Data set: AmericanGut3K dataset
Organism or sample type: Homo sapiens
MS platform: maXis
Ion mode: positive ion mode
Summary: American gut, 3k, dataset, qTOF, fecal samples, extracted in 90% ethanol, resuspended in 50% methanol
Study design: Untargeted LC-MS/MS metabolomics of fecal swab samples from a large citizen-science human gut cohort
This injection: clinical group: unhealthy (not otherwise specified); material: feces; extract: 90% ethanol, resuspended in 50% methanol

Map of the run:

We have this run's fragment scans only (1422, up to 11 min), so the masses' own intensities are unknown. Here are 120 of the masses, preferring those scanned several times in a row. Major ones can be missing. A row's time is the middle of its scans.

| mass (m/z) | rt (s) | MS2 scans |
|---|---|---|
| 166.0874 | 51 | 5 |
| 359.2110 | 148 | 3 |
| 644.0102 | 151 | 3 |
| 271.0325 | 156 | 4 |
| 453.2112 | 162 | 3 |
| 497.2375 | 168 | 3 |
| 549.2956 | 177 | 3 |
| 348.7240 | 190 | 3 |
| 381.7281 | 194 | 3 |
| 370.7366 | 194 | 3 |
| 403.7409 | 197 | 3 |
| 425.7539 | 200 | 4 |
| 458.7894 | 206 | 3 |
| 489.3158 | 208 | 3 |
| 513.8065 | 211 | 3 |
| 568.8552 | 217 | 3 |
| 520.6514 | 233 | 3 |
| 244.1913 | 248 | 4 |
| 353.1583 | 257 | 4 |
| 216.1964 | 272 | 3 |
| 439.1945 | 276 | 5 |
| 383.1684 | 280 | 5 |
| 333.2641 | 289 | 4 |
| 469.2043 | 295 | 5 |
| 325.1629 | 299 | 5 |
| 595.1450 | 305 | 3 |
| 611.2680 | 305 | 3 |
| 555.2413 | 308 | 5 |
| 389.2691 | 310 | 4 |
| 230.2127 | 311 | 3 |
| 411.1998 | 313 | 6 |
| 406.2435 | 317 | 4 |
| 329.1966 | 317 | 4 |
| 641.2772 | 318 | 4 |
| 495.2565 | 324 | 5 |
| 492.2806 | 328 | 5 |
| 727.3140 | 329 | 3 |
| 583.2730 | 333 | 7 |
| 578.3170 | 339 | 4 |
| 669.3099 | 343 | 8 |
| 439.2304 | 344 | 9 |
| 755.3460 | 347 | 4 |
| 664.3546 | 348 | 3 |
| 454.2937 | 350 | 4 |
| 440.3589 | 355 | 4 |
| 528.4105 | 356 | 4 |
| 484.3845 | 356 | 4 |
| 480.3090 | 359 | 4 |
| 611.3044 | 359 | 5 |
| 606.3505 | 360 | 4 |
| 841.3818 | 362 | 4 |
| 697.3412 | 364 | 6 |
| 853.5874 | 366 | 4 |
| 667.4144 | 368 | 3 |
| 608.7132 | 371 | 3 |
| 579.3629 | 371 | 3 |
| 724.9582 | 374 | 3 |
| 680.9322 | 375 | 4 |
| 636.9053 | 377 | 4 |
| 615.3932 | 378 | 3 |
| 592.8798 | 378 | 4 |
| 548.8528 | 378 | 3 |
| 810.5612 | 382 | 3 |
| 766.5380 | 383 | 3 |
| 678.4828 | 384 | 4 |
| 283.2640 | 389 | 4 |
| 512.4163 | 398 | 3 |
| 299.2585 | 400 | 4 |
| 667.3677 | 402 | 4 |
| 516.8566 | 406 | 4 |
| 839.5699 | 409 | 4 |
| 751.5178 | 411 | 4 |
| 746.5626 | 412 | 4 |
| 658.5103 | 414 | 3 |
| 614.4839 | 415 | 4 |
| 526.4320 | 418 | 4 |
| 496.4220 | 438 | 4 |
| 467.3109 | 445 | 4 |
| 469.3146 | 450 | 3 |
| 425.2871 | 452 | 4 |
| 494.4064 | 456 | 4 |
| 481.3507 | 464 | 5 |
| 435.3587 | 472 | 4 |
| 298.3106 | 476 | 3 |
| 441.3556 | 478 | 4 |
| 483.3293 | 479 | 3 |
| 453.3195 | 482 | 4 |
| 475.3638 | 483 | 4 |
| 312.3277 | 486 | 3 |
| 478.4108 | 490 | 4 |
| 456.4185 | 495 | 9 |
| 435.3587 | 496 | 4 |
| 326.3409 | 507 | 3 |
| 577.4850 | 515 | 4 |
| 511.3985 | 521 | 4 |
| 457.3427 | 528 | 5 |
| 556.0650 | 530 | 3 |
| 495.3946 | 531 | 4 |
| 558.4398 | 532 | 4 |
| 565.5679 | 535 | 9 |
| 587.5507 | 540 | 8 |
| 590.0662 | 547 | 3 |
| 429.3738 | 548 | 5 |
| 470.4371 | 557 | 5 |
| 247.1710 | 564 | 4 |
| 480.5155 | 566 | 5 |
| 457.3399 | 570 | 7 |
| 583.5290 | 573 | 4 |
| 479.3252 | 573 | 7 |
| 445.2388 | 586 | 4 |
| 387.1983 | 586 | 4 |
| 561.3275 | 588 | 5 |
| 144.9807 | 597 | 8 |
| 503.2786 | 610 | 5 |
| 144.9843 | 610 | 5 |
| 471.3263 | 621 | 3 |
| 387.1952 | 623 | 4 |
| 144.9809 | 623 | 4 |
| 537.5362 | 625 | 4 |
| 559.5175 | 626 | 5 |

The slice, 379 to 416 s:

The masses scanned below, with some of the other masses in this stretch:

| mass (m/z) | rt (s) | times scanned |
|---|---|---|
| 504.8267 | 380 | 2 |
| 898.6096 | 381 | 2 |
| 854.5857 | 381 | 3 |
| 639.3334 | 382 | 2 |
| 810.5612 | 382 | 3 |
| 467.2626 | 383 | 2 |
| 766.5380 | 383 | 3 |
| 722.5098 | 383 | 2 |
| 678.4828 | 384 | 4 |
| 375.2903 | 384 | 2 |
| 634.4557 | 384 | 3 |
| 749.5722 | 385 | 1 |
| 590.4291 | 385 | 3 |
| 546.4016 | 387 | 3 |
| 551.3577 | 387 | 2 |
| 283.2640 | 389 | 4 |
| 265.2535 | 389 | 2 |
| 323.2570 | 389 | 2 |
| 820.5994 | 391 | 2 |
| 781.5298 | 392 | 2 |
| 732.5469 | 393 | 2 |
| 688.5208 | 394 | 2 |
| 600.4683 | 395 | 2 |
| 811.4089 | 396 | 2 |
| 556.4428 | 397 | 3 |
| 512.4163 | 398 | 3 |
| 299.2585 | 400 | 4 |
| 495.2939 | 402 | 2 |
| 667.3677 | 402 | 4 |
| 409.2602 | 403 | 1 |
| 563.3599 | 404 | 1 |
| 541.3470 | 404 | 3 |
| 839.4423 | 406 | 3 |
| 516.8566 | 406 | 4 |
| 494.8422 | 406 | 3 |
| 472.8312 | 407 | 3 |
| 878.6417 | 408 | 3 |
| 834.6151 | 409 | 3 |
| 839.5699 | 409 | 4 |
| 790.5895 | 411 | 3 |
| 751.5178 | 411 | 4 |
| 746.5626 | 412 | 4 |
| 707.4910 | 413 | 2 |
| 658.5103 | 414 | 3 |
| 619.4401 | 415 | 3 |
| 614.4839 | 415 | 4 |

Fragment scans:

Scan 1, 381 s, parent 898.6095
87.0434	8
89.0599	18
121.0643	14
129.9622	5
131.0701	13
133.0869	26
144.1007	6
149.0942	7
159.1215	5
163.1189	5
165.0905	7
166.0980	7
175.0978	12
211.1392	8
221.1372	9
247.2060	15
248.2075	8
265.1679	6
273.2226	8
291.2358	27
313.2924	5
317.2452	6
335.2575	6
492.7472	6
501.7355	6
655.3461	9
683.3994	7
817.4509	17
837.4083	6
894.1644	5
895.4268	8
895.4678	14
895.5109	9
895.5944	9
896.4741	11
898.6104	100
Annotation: Best ion formula, uncertain: C45H88NO16+.

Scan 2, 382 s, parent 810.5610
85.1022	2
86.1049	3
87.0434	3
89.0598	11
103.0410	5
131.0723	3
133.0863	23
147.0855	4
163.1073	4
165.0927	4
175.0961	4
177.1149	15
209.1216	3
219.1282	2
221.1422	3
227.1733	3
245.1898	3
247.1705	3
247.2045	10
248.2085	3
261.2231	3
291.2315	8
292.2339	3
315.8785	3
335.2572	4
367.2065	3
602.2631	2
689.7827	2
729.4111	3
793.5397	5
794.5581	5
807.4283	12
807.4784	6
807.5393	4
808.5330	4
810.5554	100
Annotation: Best ion formula, uncertain: C41H80NO14+. This scan alone may not settle the call.
Peak formulas, by exact mass:
  87.0434 = C4H7O2+
  89.0598 = C4H9O2+
  175.0961 = C8H15O4+
  177.1149 = C11H15NO+•
  245.1898 = C17H25O+
  247.2045 = C17H27O+
  291.2315 = C19H31O2+
  335.2572 = C21H35O3+
  367.2065 = C27H27O+
  810.5554 = C41H80NO14+ precursor

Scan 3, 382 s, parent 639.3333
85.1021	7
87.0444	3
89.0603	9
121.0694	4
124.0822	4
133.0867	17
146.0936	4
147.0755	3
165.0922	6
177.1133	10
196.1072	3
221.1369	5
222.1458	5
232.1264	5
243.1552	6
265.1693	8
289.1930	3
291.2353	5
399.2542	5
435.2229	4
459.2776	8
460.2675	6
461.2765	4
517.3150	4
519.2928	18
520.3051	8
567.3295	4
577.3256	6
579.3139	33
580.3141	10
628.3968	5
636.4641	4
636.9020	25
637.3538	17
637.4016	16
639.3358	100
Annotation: Best ion formula, uncertain: C31H52NaO12+. This scan alone may not settle the call.
Peak formulas, by exact mass:
  87.0444 = C4H7O2+
  89.0603 = C4H9O2+
  221.1369 = C10H21O5+
  243.1552 = C11H24NaO4+
  435.2229 = C20H35O10+
  459.2776 = C20H43O11+
  460.2675 = C23H40O9+•
  461.2765 = C23H41O9+
  520.3051 = C29H44O8+•
  579.3139 = C29H48NaO10+ (C2H4O2 lost)
  639.3358 = C31H52NaO12+ precursor
Candidates for C31H52O12 [M+Na]+, with the chance of each:
  0.07 CCCCCCCCCCCCCC(=O)OCC(O)CC1OC(COC(C)=O)C(OC(C)=O)C(OC(C)=O)C1OC(C)=O
  0.03 CCCCCC(C=CC1C(OC(C)=O)CC(OC2OC(CO)C(O)C(O)C2O)C1CCCCCCC(=O)OC)OC(C)=O (in silico)
  0.90 other

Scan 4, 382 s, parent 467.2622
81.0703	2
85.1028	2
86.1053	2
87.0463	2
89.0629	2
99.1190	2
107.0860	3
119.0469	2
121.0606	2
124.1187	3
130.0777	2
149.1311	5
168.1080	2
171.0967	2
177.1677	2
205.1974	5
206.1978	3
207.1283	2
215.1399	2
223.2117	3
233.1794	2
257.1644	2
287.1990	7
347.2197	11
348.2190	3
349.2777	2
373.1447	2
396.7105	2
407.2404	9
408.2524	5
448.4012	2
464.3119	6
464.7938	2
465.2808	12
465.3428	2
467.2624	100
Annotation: Best ion formula, uncertain: C23H40NaO8+. This scan alone may not settle the call.

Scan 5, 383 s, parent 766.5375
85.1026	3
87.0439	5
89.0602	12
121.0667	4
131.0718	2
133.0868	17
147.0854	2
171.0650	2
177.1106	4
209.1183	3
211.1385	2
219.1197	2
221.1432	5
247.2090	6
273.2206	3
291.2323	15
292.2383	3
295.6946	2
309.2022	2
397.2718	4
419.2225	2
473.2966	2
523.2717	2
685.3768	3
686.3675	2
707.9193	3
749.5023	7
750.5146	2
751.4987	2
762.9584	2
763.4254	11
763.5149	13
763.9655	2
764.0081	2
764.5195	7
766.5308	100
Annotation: Small ions: 89.0602 C4H9O2+, 87.0439 C4H7O2+. Possible markers: 89.0602 (polyethylene glycol unit).

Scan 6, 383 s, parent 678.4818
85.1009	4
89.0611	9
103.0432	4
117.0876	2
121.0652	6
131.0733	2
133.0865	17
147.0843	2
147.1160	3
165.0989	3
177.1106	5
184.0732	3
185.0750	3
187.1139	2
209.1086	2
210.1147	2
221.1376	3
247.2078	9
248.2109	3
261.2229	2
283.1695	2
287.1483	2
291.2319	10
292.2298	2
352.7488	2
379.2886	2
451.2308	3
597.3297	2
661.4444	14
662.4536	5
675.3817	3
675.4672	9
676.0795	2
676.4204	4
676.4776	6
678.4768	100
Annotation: The ion is C35H68NO11+. This scan alone may not settle the call.

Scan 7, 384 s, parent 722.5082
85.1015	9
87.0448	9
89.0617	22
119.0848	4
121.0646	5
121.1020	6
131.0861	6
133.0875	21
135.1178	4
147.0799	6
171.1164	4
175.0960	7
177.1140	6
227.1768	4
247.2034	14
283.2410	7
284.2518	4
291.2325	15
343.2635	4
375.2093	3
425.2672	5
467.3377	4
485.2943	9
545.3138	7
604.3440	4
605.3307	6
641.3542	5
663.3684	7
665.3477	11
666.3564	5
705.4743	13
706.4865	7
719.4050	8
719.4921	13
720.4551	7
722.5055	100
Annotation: The ion is C37H72NO12+. This scan alone may not settle the call.

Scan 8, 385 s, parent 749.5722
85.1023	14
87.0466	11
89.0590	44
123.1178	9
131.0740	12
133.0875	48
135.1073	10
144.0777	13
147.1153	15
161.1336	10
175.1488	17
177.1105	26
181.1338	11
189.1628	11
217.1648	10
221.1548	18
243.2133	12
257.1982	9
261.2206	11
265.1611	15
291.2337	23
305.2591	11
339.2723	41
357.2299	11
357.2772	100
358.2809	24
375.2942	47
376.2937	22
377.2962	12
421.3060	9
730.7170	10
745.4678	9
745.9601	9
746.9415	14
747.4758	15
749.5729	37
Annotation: Best ion formula, uncertain: C48H77O6+. This scan alone may not settle the call.

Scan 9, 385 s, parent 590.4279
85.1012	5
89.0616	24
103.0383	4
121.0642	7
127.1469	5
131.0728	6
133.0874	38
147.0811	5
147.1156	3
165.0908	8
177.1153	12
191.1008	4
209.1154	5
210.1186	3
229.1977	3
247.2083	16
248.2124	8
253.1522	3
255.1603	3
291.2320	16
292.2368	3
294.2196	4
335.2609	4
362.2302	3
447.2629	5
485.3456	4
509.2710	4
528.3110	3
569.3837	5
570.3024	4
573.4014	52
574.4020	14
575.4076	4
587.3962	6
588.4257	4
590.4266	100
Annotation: Best ion formula, uncertain: C31H60NO9+.
Peak formulas, by exact mass:
  85.1012 = C6H13+
  103.0383 = C4H7O3+
  121.0642 = C8H9O+
  127.1469 = C9H19+
  147.0811 = C10H11O+
  147.1156 = C11H15+
  165.0908 = C10H13O2+
  177.1153 = C11H15NO+•
  209.1154 = C12H17O3+
  291.2320 = C19H31O2+
  294.2196 = C21H28N+
  485.3456 = C27H49O7+
  573.4014 = C31H57O9+ (NH3 lost)
  590.4266 = C31H60NO9+ precursor

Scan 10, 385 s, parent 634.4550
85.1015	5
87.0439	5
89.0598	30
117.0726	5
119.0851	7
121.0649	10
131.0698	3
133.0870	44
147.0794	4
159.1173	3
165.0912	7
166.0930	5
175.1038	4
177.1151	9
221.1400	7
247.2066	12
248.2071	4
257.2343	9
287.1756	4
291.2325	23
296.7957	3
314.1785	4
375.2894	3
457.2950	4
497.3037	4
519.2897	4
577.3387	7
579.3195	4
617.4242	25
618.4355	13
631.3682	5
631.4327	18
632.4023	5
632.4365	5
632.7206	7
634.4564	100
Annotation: Small ions: 159.1173 C12H15+, 121.0649 C8H9O+, 119.0851 C9H11+, 89.0598 C4H9O2+, 87.0439 C4H7O2+, 85.1015 C6H13+. Possible markers: 89.0598 (polyethylene glycol unit).

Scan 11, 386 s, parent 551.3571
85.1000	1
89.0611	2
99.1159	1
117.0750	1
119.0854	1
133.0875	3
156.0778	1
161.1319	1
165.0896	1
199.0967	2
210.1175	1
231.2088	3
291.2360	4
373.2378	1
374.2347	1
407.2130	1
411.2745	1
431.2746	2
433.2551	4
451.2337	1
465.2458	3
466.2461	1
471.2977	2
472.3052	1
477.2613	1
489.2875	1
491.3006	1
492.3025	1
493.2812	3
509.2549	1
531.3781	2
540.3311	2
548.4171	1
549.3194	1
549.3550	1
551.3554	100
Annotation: Best ion formula, uncertain: C29H52NaO8+. This ion alone may not settle the call.

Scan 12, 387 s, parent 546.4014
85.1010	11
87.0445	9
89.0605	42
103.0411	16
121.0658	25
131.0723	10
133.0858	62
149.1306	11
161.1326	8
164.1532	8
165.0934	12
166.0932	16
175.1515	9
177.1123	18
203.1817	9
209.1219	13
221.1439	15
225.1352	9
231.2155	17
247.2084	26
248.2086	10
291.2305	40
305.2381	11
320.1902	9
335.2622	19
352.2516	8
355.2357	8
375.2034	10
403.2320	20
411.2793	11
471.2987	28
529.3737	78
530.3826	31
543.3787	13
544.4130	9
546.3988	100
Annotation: Best ion formula, uncertain: C29H56NO8+.
Peak formulas, by exact mass:
  85.1010 = C6H13+
  87.0445 = C4H7O2+
  161.1326 = C12H17+
  225.1352 = C12H19NO3+•
  291.2305 = C19H31O2+
  355.2357 = C19H33NO5+•
  403.2320 = C20H35O8+
  529.3737 = C29H53O8+ (NH3 lost)
  546.3988 = C29H56NO8+ precursor

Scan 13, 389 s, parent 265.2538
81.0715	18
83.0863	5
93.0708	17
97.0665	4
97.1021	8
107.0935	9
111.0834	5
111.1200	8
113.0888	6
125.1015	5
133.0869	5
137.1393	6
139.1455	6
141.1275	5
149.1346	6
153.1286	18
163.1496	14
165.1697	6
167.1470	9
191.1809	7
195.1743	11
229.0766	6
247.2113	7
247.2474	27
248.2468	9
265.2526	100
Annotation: The ion is C18H33O+. This scan alone may not settle the call.

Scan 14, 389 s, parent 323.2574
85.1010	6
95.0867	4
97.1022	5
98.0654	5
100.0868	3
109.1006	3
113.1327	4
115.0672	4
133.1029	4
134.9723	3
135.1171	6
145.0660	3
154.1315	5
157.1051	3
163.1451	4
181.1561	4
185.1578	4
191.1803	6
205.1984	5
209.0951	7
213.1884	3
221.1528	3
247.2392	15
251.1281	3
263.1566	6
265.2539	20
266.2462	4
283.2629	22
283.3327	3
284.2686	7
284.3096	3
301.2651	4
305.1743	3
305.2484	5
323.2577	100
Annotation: Best ion formula, uncertain: C20H35O3+. This scan alone may not settle the call.

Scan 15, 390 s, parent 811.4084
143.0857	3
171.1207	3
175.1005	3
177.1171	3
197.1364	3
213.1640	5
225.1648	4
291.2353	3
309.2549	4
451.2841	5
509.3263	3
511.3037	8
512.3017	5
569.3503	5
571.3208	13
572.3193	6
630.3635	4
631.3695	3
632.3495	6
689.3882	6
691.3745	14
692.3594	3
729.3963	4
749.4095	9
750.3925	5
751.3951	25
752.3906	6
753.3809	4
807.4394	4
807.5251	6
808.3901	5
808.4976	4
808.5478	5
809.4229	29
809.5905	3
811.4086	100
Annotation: Best ion formula, uncertain: C39H64NaO16+. This scan alone may not settle the call.

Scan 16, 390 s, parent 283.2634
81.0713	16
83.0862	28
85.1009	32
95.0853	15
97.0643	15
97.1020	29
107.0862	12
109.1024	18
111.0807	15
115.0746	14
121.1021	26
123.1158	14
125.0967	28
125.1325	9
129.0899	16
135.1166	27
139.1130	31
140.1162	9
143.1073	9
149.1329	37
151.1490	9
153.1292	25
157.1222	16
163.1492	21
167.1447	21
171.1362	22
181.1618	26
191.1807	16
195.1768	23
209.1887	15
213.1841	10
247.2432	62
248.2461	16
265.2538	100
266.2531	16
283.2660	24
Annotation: The ion is C18H35O2+. This scan alone may not settle the call.

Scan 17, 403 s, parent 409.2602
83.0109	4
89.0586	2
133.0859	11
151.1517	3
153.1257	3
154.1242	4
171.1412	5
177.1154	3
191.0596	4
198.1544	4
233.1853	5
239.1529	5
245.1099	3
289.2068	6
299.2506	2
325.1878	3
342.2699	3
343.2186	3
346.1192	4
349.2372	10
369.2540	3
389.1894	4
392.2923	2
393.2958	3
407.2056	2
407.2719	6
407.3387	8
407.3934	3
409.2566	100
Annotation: Best ion formula, uncertain: C23H37O6+. This scan alone may not settle the call.

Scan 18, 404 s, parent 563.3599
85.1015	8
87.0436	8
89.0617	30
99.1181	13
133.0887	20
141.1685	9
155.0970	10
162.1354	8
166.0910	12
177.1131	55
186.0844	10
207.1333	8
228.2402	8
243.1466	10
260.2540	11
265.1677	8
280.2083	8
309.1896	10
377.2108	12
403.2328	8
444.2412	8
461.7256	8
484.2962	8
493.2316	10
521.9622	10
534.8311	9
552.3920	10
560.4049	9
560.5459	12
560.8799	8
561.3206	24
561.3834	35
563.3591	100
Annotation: Small ions: 87.0436 C4H7O2+, 85.1015 C6H13+.

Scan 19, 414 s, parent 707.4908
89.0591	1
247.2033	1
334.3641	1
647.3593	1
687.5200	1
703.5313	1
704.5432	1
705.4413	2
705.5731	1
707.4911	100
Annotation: Best ion formula, uncertain: C35H72NaO12+. This ion alone may not settle the call.

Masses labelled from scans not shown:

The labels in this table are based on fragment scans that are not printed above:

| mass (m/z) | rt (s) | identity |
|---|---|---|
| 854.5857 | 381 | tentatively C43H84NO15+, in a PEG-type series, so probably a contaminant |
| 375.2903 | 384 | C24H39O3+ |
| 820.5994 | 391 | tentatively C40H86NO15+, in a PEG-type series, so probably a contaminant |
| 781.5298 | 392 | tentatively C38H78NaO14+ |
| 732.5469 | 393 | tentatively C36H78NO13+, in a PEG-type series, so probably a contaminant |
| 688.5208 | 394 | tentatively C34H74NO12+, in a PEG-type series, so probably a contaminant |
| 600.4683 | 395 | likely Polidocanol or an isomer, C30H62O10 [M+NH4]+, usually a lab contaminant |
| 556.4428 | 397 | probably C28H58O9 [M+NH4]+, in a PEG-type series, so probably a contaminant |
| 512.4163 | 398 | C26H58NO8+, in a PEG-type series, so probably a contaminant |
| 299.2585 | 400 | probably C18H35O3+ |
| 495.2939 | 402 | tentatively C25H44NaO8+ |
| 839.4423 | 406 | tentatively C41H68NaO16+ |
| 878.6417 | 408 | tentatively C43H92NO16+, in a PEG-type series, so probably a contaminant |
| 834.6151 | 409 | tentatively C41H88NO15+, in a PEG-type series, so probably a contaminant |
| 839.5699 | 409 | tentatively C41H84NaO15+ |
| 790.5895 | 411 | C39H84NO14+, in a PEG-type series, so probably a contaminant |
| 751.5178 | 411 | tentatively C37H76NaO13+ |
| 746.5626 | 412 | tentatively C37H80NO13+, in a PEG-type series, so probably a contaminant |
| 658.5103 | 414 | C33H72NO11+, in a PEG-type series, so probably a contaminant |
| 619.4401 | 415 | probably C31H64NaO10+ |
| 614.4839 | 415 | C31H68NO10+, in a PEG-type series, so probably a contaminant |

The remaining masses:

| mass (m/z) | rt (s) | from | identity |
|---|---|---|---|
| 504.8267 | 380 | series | probably an ethoxylated polymer, one of a series 44.026 Da apart in neutral mass |
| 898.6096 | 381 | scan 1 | tentatively C45H88NO16+, in a PEG-type series, so probably a contaminant |
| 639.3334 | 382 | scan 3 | tentatively C31H52NaO12+ |
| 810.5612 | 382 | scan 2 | tentatively C41H80NO14+, in a PEG-type series, so probably a contaminant |
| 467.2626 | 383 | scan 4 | tentatively C23H40NaO8+ |
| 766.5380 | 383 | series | probably an ethoxylated polymer, one of a series 44.026 Da apart in neutral mass |
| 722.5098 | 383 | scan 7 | probably C37H72NO12+, in a PEG-type series, so probably a contaminant |
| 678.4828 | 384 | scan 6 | probably C35H68NO11+, in a PEG-type series, so probably a contaminant |
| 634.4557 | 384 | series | probably an ethoxylated polymer, one of a series 44.026 Da apart in neutral mass |
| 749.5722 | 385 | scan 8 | tentatively C48H77O6+ |
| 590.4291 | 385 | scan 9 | tentatively C31H60NO9+, in a PEG-type series, so probably a contaminant |
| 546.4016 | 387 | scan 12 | tentatively C29H56NO8+, in a PEG-type series, so probably a contaminant |
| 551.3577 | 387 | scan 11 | tentatively C29H52NaO8+ |
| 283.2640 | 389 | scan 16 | probably C18H35O2+ |
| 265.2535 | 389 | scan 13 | probably C18H33O+ |
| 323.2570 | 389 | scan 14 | tentatively C20H35O3+ |
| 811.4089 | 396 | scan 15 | tentatively C39H64NaO16+ |
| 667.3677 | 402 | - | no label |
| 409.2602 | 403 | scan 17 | tentatively C23H37O6+ |
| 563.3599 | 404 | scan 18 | no label |
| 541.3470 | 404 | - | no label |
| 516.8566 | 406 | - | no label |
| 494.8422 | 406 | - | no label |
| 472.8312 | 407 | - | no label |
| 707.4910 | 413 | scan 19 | tentatively C35H72NaO12+ |